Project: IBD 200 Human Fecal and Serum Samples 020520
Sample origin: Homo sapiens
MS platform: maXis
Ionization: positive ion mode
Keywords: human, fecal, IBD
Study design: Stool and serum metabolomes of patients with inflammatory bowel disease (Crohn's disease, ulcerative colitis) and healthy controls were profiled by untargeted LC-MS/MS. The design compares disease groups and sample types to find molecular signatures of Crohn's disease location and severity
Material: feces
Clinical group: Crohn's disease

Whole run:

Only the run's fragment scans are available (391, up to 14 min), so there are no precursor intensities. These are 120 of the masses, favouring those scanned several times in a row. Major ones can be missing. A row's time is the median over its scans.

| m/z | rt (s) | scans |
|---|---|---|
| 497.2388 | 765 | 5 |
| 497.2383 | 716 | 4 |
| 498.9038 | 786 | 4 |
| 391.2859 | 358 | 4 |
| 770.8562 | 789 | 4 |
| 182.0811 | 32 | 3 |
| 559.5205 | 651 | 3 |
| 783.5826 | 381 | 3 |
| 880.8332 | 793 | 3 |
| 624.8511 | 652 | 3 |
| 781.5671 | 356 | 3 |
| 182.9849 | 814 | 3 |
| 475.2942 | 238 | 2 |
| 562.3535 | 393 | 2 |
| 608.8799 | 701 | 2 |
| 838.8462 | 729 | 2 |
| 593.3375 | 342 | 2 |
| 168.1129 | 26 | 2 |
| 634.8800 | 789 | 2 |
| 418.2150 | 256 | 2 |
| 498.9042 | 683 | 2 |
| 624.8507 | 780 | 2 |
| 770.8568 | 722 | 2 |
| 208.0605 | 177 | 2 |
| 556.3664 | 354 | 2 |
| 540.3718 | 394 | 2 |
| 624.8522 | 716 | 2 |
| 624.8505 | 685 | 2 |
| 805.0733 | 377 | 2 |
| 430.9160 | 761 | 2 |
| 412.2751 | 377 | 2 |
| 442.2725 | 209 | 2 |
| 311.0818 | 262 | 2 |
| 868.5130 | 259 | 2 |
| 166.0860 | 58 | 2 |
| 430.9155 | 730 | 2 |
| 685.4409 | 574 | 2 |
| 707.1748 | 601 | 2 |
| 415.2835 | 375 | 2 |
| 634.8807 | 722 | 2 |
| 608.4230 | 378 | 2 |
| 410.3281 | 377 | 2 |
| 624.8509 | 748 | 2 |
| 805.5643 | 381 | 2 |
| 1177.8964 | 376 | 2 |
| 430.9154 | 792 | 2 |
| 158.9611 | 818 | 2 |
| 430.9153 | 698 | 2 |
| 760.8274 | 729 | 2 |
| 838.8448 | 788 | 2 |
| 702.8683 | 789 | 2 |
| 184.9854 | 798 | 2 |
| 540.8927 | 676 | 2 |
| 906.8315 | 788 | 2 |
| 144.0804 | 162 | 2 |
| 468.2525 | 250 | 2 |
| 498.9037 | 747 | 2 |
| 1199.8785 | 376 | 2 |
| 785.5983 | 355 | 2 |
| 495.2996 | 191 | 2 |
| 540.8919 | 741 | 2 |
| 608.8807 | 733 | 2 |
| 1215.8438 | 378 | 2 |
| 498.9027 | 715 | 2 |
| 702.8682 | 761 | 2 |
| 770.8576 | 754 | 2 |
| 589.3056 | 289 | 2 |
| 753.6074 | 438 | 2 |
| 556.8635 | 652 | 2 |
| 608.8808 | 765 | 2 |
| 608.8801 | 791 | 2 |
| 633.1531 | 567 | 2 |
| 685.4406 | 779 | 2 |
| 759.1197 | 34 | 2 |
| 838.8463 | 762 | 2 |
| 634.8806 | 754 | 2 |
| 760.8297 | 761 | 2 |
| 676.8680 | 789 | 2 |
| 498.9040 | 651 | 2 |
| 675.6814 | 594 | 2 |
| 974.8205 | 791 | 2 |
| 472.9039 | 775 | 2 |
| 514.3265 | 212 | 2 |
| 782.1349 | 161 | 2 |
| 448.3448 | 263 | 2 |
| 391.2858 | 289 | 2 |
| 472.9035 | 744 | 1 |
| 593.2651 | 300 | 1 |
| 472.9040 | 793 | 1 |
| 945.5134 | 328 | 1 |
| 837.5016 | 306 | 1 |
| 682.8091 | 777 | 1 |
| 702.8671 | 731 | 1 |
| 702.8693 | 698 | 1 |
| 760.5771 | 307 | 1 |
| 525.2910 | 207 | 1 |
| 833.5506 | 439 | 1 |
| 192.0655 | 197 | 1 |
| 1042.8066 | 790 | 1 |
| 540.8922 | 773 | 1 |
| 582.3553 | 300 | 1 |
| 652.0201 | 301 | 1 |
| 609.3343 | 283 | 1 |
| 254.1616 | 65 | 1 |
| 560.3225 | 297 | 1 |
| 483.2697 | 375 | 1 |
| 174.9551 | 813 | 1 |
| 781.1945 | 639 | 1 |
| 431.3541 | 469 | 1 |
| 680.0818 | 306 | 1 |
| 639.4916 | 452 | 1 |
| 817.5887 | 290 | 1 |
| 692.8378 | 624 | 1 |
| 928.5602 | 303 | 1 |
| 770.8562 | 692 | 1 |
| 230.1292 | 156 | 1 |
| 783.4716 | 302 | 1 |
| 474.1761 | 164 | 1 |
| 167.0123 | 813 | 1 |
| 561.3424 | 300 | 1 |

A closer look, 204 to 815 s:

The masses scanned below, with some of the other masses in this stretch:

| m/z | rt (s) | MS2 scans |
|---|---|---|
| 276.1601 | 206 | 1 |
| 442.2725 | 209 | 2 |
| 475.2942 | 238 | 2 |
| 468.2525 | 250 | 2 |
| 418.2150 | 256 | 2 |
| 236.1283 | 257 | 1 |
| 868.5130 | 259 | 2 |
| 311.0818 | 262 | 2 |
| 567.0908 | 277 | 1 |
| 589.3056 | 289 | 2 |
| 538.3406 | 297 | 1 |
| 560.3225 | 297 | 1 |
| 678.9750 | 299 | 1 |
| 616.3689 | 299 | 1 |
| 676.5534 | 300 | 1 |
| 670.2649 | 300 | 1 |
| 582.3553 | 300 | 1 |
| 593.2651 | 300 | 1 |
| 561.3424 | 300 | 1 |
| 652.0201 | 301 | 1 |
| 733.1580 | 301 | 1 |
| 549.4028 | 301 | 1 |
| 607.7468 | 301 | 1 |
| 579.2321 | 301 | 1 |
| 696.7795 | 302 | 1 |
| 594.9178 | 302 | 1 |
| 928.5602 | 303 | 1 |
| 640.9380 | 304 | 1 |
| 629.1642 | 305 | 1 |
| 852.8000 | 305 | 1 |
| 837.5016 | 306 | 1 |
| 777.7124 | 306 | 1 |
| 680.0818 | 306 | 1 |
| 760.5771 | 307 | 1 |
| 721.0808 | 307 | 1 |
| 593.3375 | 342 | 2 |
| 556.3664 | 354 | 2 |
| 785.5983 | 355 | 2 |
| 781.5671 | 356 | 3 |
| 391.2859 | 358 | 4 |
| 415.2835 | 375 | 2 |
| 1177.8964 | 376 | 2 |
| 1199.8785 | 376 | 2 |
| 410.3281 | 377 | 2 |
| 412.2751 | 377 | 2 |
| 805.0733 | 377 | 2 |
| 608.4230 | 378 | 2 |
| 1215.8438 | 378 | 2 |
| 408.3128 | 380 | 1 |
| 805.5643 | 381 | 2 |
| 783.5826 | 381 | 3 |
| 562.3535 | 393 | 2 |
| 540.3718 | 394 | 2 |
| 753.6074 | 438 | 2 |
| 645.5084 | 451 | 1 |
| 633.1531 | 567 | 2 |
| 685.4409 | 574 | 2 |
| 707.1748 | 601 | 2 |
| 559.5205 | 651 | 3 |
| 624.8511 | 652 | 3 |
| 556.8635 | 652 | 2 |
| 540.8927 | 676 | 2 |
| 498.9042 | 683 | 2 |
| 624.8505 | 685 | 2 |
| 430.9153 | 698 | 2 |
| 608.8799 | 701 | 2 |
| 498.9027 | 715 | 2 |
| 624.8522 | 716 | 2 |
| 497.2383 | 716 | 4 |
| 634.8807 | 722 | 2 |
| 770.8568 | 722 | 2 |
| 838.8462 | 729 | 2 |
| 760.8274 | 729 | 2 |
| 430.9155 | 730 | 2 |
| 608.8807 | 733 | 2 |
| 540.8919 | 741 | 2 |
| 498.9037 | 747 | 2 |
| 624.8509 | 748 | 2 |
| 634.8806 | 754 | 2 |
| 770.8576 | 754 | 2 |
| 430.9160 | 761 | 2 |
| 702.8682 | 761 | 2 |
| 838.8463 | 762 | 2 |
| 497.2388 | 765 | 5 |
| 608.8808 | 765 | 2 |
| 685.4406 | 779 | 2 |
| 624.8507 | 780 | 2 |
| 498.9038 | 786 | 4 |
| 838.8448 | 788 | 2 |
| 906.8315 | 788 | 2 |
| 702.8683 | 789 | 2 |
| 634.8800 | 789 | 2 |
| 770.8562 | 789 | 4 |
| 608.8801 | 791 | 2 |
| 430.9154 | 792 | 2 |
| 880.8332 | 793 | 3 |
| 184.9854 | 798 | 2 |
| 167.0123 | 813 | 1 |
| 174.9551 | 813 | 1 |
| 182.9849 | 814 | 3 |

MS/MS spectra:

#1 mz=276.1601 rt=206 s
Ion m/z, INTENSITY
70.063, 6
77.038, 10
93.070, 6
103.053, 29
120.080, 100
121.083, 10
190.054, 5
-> Ion C16H22NO3+, likely [M+H]+ of C16H21NO3; structure open. Confidence 0.87.
Candidates for C16H21NO3 [M+H]+, with the chance of each:
2-[[(E)-hept-2-enoyl]amino]-3-phenylpropanoic acid, CCCCC=CC(=O)NC(Cc1ccccc1)C(=O)O: 0.16
N-(cyclohexylcarbonyl)phenylalanine, O=C(NC(Cc1ccccc1)C(=O)O)C1CCCCC1: 0.09
something else: 0.75
Peak assignments:
77.038: C6H5+
93.070: C7H9+
103.053: C8H7+
120.080: C8H10N+

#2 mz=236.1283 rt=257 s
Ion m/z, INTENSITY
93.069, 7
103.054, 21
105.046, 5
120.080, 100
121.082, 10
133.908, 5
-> [M+H]+ of C13H17NO3; best candidate, uncertain: Phe-C4:0, CCCC(=O)NC(Cc1ccccc1)C(=O)O. Confidence 0.56. Class: Carboxylic acids and derivatives.
Candidates for C13H17NO3 [M+H]+, with the chance of each:
Phe-C4:0, CCCC(=O)NC(Cc1ccccc1)C(=O)O: 0.56
2-(2-methylpropanoylamino)-3-phenylpropanoic acid, CC(C)C(=O)NC(Cc1ccccc1)C(=O)O: 0.06
something else: 0.38
Peak assignments:
93.069: C7H9+
103.054: C8H7+
120.080: C8H10N+

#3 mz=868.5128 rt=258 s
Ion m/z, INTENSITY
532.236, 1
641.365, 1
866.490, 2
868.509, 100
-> Tentative composition C47H76NNaO10P+.

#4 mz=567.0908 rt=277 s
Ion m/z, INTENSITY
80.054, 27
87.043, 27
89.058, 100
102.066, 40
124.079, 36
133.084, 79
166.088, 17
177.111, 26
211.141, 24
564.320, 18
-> Low-mass fragments fit 89.058 C4H9O2+, 87.043 C4H7O2+. Commonly read as 89.058 (polyethylene glycol unit), though other structures fit. No formula scored well. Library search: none.

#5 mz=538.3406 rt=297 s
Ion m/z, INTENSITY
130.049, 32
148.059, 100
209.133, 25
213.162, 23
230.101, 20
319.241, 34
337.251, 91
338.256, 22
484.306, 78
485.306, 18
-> [M+H]+ of C29H47NO8: Glu-CA, CC(CCC(=O)NC(CCC(=O)O)C(=O)O)C1CCC2C3C(O)CC4CC(O)CCC4(C)C3CC(O)C12C, or an isomer much like it.

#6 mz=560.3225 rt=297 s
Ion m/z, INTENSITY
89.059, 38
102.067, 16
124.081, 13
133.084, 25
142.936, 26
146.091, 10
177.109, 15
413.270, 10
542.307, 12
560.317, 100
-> Comes out with scan 5, and together they fit one molecule, C29H47NO8, as [M+H]+ there and [M+Na]+ here. [M+Na]+ of C29H47NO8; probably Glu-CA, CC(CCC(=O)NC(CCC(=O)O)C(=O)O)C1CCC2C3C(O)CC4CC(O)CCC4(C)C3CC(O)C12C or a near isomer. Confidence 0.90. Class: Steroids and steroid derivatives. Another ion of the same compound would help confirm this.
Peak assignments:
542.307: C29H45NNaO7+
560.317: C29H47NNaO8+ (precursor)

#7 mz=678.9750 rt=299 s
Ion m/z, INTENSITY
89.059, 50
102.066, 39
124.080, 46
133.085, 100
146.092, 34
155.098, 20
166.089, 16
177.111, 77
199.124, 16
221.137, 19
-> Low-mass fragments fit 89.059 C4H9O2+. Commonly read as 89.059 (polyethylene glycol unit), though other structures fit. No formula scored well. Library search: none.

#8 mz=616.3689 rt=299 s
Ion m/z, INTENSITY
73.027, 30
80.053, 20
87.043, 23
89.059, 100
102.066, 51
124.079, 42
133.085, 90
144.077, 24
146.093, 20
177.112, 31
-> Low-mass fragments fit 89.059 C4H9O2+, 87.043 C4H7O2+, 73.027 C3H5O2+. Commonly read as 89.059 (polyethylene glycol unit), though other structures fit. No formula scored well. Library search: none.

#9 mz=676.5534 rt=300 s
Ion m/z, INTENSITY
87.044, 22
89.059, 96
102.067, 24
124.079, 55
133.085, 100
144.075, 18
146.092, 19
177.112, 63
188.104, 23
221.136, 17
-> Low-mass fragments fit 89.059 C4H9O2+, 87.044 C4H7O2+. Commonly read as 89.059 (polyethylene glycol unit), though other structures fit. No formula scored well. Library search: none.

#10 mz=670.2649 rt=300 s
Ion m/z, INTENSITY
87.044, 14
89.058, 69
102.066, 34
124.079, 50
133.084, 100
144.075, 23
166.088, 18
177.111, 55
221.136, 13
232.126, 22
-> Low-mass fragments fit 89.058 C4H9O2+, 87.044 C4H7O2+. Commonly read as 89.058 (polyethylene glycol unit), though other structures fit. No formula scored well. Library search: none.

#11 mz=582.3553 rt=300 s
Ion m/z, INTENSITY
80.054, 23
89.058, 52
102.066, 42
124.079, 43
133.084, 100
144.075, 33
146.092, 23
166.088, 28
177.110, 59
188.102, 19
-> Low-mass fragments fit 89.058 C4H9O2+. Commonly read as 89.058 (polyethylene glycol unit), though other structures fit. No formula scored well. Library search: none.

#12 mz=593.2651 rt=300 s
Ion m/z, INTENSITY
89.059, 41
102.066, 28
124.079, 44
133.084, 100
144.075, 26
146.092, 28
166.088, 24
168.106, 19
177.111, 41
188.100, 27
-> Low-mass fragments fit 89.059 C4H9O2+. Commonly read as 89.059 (polyethylene glycol unit), though other structures fit. No formula scored well. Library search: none.

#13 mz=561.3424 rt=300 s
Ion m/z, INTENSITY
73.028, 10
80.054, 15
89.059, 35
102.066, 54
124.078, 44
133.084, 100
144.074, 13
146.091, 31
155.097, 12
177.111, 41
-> Low-mass fragments fit 144.074 C5H10N3O2+, 89.059 C4H9O2+, 73.028 C3H5O2+. Commonly read as 89.059 (polyethylene glycol unit), though other structures fit. No formula scored well. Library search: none.

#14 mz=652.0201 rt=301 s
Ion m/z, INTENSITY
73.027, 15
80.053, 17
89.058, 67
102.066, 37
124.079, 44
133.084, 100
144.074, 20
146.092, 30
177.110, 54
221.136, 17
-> Low-mass fragments fit 144.074 C5H10N3O2+, 89.058 C4H9O2+, 73.027 C3H5O2+. Commonly read as 89.058 (polyethylene glycol unit), though other structures fit. No formula scored well. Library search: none.

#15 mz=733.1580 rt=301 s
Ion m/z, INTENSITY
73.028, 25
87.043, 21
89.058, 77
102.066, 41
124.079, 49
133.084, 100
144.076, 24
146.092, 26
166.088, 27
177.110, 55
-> Low-mass fragments fit 89.058 C4H9O2+, 87.043 C4H7O2+, 73.028 C3H5O2+. Commonly read as 89.058 (polyethylene glycol unit), though other structures fit. No formula scored well. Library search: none.

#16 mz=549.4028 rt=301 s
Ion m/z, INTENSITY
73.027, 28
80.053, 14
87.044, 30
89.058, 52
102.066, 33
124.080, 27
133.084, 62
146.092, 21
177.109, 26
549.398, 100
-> Tentative composition C29H57O9+. Confidence 0.56.
Peak assignments:
73.027: C3H5O2+
87.044: C4H7O2+
89.058: C4H9O2+
133.084: C6H13O3+
549.398: C29H57O9+ (precursor)

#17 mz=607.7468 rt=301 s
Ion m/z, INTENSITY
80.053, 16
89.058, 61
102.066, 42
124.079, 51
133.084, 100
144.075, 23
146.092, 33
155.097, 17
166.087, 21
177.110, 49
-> Low-mass fragments fit 89.058 C4H9O2+. Commonly read as 89.058 (polyethylene glycol unit), though other structures fit. No formula scored well. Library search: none.

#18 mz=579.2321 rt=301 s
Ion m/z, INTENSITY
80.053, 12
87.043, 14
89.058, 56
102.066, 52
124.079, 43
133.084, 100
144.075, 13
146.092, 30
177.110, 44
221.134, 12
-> Low-mass fragments fit 89.058 C4H9O2+, 87.043 C4H7O2+. Commonly read as 89.058 (polyethylene glycol unit), though other structures fit. No formula scored well. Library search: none.

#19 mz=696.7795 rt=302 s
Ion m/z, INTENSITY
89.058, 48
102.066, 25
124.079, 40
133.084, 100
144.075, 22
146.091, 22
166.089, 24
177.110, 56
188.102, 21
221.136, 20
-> Low-mass fragments fit 144.075 C5H10N3O2+, 89.058 C4H9O2+. Commonly read as 89.058 (polyethylene glycol unit), though other structures fit. No formula scored well. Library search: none.

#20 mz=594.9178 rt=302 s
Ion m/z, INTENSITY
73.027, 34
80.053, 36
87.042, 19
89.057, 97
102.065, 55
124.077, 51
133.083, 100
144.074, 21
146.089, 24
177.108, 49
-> Low-mass fragments fit 87.042 C4H7O2+, 73.027 C3H5O2+. No formula scored well. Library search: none.

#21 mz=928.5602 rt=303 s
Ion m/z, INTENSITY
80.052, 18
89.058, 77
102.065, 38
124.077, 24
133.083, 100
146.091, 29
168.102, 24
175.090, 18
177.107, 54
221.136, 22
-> Low-mass fragments fit 89.058 C4H9O2+. Commonly read as 89.058 (polyethylene glycol unit), though other structures fit. No formula scored well. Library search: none.

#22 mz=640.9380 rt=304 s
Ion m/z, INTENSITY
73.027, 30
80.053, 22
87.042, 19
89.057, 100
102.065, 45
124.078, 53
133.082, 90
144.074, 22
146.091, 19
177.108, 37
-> Low-mass fragments fit 87.042 C4H7O2+, 73.027 C3H5O2+. No formula scored well. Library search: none.

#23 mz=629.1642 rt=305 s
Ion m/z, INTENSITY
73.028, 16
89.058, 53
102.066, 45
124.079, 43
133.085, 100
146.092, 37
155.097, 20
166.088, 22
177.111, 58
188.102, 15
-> Low-mass fragments fit 89.058 C4H9O2+, 73.028 C3H5O2+. Commonly read as 89.058 (polyethylene glycol unit), though other structures fit. No formula scored well. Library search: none.

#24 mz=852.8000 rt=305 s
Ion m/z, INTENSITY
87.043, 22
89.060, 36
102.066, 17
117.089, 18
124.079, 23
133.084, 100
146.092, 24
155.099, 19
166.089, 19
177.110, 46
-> Low-mass fragments fit 89.060 C4H9O2+, 87.043 C4H7O2+. Commonly read as 89.060 (polyethylene glycol unit), though other structures fit. No formula scored well. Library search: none.

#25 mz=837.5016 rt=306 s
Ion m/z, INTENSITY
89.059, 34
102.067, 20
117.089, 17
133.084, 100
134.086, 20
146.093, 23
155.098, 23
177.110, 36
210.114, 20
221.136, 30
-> Low-mass fragments fit 89.059 C4H9O2+. Commonly read as 89.059 (polyethylene glycol unit), though other structures fit. No formula scored well. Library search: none.

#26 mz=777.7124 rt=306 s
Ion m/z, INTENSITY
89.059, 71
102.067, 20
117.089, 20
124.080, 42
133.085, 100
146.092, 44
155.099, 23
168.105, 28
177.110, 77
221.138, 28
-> Low-mass fragments fit 89.059 C4H9O2+. Commonly read as 89.059 (polyethylene glycol unit), though other structures fit. No formula scored well. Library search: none.

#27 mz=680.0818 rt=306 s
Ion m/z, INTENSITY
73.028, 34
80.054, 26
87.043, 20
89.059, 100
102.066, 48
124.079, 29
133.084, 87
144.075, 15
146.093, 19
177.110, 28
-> Low-mass fragments fit 144.075 C5H10N3O2+, 89.059 C4H9O2+, 87.043 C4H7O2+, 73.028 C3H5O2+. Commonly read as 89.059 (polyethylene glycol unit), though other structures fit. No formula scored well. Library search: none.

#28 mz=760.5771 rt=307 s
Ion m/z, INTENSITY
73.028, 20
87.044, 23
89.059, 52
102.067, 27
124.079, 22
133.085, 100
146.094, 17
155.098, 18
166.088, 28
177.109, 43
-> Low-mass fragments fit 89.059 C4H9O2+, 87.044 C4H7O2+, 73.028 C3H5O2+. Commonly read as 89.059 (polyethylene glycol unit), though other structures fit. No formula scored well. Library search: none.

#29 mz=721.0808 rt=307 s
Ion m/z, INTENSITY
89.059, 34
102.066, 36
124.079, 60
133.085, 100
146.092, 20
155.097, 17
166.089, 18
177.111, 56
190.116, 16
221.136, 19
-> Low-mass fragments fit 89.059 C4H9O2+. Commonly read as 89.059 (polyethylene glycol unit), though other structures fit. No formula scored well. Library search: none.

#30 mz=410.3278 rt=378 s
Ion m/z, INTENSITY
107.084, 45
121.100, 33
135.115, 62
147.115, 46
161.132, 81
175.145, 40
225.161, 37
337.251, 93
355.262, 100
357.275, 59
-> Ion formula C24H44NO4+; adduct and structure open. Confidence 1.00. Class: Steroids and steroid derivatives.
Peak assignments:
107.084: C8H11+
121.100: C9H13+
135.115: C10H15+
147.115: C11H15+
161.132: C12H17+
225.161: C17H21+
357.275: C24H37O2+

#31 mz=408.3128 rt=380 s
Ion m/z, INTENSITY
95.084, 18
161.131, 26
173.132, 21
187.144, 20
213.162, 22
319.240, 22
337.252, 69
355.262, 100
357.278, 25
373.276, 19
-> Tentatively 7alpha-hydroxy-3-oxo-5beta-cholan-24-oate, CC(CCC(=O)O)C1CCC2C3C(O)CC4CC(=O)CCC4(C)C3CCC12C or a related isomer (C24H38O4, [M+NH4]+). Confidence 0.66. Class: Steroids and steroid derivatives.
Candidates for C24H38O4 [M+NH4]+, with the chance of each:
7alpha-hydroxy-3-oxo-5beta-cholan-24-oate, CC(CCC(=O)O)C1CCC2C3C(O)CC4CC(=O)CCC4(C)C3CCC12C: 0.40
12alpha-hydroxy-3-oxo-5beta-cholan-24-oate, CC(CCC(=O)O)C1CCC2C3CCC4CC(=O)CCC4(C)C3CC(O)C12C: 0.24
3beta-Hydroxy-11-oxo-5beta-cholan-24-oic Acid, CC(CCC(=O)O)C1CCC2C3CCC4CC(O)CCC4(C)C3C(=O)CC12C: 0.06
CC(CCC(=O)O)C1CCC2C3CC(=O)C4CC(O)CCC4(C)C3CCC12C: 0.05
something else: 0.25
Peak assignments:
95.084: C7H11+
161.131: C12H17+
173.132: C13H17+
213.162: C16H21+
319.240: C24H31+
337.252: C24H33O+
355.262: C24H35O2+

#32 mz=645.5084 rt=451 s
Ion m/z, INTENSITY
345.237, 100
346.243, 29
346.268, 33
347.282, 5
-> Tentative formulas, best first: C35H69N2O8+, score 0.19. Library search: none.

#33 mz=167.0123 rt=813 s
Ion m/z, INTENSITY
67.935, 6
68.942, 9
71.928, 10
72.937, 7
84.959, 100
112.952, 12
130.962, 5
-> Reads as inorganic or metal-containing ion. Confidence 0.80.

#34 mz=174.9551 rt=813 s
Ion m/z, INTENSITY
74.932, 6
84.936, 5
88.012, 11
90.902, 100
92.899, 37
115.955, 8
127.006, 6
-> Reads as inorganic or metal-containing ion. Confidence 0.80.

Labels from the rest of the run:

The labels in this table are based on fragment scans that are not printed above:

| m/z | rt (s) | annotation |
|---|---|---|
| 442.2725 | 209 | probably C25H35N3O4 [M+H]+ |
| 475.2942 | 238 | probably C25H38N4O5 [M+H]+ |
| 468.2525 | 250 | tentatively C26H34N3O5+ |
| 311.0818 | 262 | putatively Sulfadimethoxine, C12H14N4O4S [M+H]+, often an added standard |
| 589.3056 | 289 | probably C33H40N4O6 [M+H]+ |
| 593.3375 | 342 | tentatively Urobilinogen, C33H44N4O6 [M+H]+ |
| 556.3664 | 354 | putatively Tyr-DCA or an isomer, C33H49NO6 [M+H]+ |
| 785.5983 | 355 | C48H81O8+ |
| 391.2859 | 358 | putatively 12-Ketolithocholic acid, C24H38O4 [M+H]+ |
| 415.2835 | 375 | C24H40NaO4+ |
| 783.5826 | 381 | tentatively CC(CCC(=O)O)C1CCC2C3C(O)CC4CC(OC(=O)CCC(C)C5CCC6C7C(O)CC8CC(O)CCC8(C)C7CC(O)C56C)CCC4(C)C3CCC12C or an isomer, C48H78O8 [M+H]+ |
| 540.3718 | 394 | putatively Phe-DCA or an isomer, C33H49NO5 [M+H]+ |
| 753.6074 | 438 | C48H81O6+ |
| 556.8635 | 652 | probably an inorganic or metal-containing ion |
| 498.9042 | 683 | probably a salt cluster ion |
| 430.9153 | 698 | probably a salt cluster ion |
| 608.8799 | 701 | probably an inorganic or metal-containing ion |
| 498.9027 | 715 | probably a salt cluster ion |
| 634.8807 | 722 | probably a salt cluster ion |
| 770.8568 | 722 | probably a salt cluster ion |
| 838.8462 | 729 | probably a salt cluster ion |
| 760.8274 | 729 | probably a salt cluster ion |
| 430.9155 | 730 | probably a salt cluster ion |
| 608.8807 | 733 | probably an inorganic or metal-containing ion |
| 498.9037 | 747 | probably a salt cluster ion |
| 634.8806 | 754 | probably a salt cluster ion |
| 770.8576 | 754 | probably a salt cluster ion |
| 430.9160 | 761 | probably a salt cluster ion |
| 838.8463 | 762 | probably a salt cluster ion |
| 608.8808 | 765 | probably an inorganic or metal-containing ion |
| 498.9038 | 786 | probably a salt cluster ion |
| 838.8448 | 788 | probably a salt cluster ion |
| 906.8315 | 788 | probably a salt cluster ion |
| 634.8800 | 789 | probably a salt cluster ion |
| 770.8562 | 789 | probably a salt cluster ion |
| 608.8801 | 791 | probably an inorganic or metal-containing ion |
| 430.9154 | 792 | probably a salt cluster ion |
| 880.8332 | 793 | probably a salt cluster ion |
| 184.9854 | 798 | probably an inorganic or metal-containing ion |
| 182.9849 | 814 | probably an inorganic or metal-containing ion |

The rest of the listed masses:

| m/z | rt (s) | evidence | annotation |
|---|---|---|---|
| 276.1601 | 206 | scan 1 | probably C16H21NO3 [M+H]+ |
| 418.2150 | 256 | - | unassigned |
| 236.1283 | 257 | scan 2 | tentatively Phe-C4:0, C13H17NO3 [M+H]+ |
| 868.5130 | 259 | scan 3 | tentatively C47H76NNaO10P+ |
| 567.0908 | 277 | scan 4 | unassigned |
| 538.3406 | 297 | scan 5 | likely Glu-CA or an isomer, C29H47NO8 [M+H]+ |
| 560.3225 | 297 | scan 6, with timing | probably [M+Na]+ of the molecule that gives 538.3406 (likely Glu-CA or an isomer) |
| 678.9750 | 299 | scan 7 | unassigned |
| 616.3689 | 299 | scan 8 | unassigned |
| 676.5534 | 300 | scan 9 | unassigned |
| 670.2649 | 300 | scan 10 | unassigned |
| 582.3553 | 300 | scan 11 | unassigned |
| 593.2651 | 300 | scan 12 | unassigned |
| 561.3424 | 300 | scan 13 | unassigned |
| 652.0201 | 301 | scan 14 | unassigned |
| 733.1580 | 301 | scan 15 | unassigned |
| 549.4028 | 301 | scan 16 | tentatively C29H57O9+ |
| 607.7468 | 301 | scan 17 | unassigned |
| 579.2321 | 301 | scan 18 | unassigned |
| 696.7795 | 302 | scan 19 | unassigned |
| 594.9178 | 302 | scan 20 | unassigned |
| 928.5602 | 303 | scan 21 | unassigned |
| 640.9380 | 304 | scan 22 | unassigned |
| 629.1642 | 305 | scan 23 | unassigned |
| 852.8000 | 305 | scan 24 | unassigned |
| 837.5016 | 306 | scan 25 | unassigned |
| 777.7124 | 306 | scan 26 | unassigned |
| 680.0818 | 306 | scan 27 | unassigned |
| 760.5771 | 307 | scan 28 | unassigned |
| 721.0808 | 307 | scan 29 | unassigned |
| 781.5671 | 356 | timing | probably [2M+H]+ of the molecule that gives 391.2859 (putatively 12-Ketolithocholic acid) |
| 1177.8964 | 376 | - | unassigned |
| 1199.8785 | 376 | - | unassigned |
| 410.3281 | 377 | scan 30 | C24H44NO4+ |
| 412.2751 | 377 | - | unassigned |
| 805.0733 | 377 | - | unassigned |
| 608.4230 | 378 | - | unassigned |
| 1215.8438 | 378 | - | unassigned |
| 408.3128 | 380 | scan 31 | tentatively 7alpha-hydroxy-3-oxo-5beta-cholan-24-oate or an isomer, C24H38O4 [M+NH4]+ |
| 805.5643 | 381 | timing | probably [M+Na]+ of the molecule that gives 783.5826 (C48H78O8) |
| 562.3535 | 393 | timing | probably [M+Na]+ of the molecule that gives 540.3718 (putatively Phe-DCA or an isomer) |
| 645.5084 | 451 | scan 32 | unassigned |
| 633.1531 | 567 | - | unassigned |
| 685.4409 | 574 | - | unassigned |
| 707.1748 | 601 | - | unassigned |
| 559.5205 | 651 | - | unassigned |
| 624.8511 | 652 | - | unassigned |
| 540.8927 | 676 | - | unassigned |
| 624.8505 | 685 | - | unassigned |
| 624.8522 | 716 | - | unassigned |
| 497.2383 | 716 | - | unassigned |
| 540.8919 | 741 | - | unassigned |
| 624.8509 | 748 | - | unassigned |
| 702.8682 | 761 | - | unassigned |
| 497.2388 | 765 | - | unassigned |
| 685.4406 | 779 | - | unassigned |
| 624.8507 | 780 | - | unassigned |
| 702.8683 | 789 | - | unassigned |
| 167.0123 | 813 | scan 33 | probably an inorganic or metal-containing ion |
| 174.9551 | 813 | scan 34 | probably an inorganic or metal-containing ion |

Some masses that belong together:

- At 297 s, 2 masses probably come from one molecule, likely Glu-CA or an isomer (C29H47NO8): 538.3406 [M+H]+ and 560.3225 [M+Na]+.
- At 358 s, 2 masses probably come from one molecule, putatively 12-Ketolithocholic acid (C24H38O4): 391.2859 [M+H]+ and 781.5671 [2M+H]+.
- At 381 s, 2 masses probably come from one molecule, tentatively CC(CCC(=O)O)C1CCC2C3C(O)CC4CC(OC(=O)CCC(C)C5CCC6C7C(O)CC8CC(O)CCC8(C)C7CC(O)C56C)CCC4(C)C3CCC12C or an isomer (C48H78O8): 783.5826 [M+H]+ and 805.5643 [M+Na]+.
- At 394 s, 2 masses probably come from one molecule, putatively Phe-DCA or an isomer (C33H49NO5): 540.3718 [M+H]+ and 562.3535 [M+Na]+.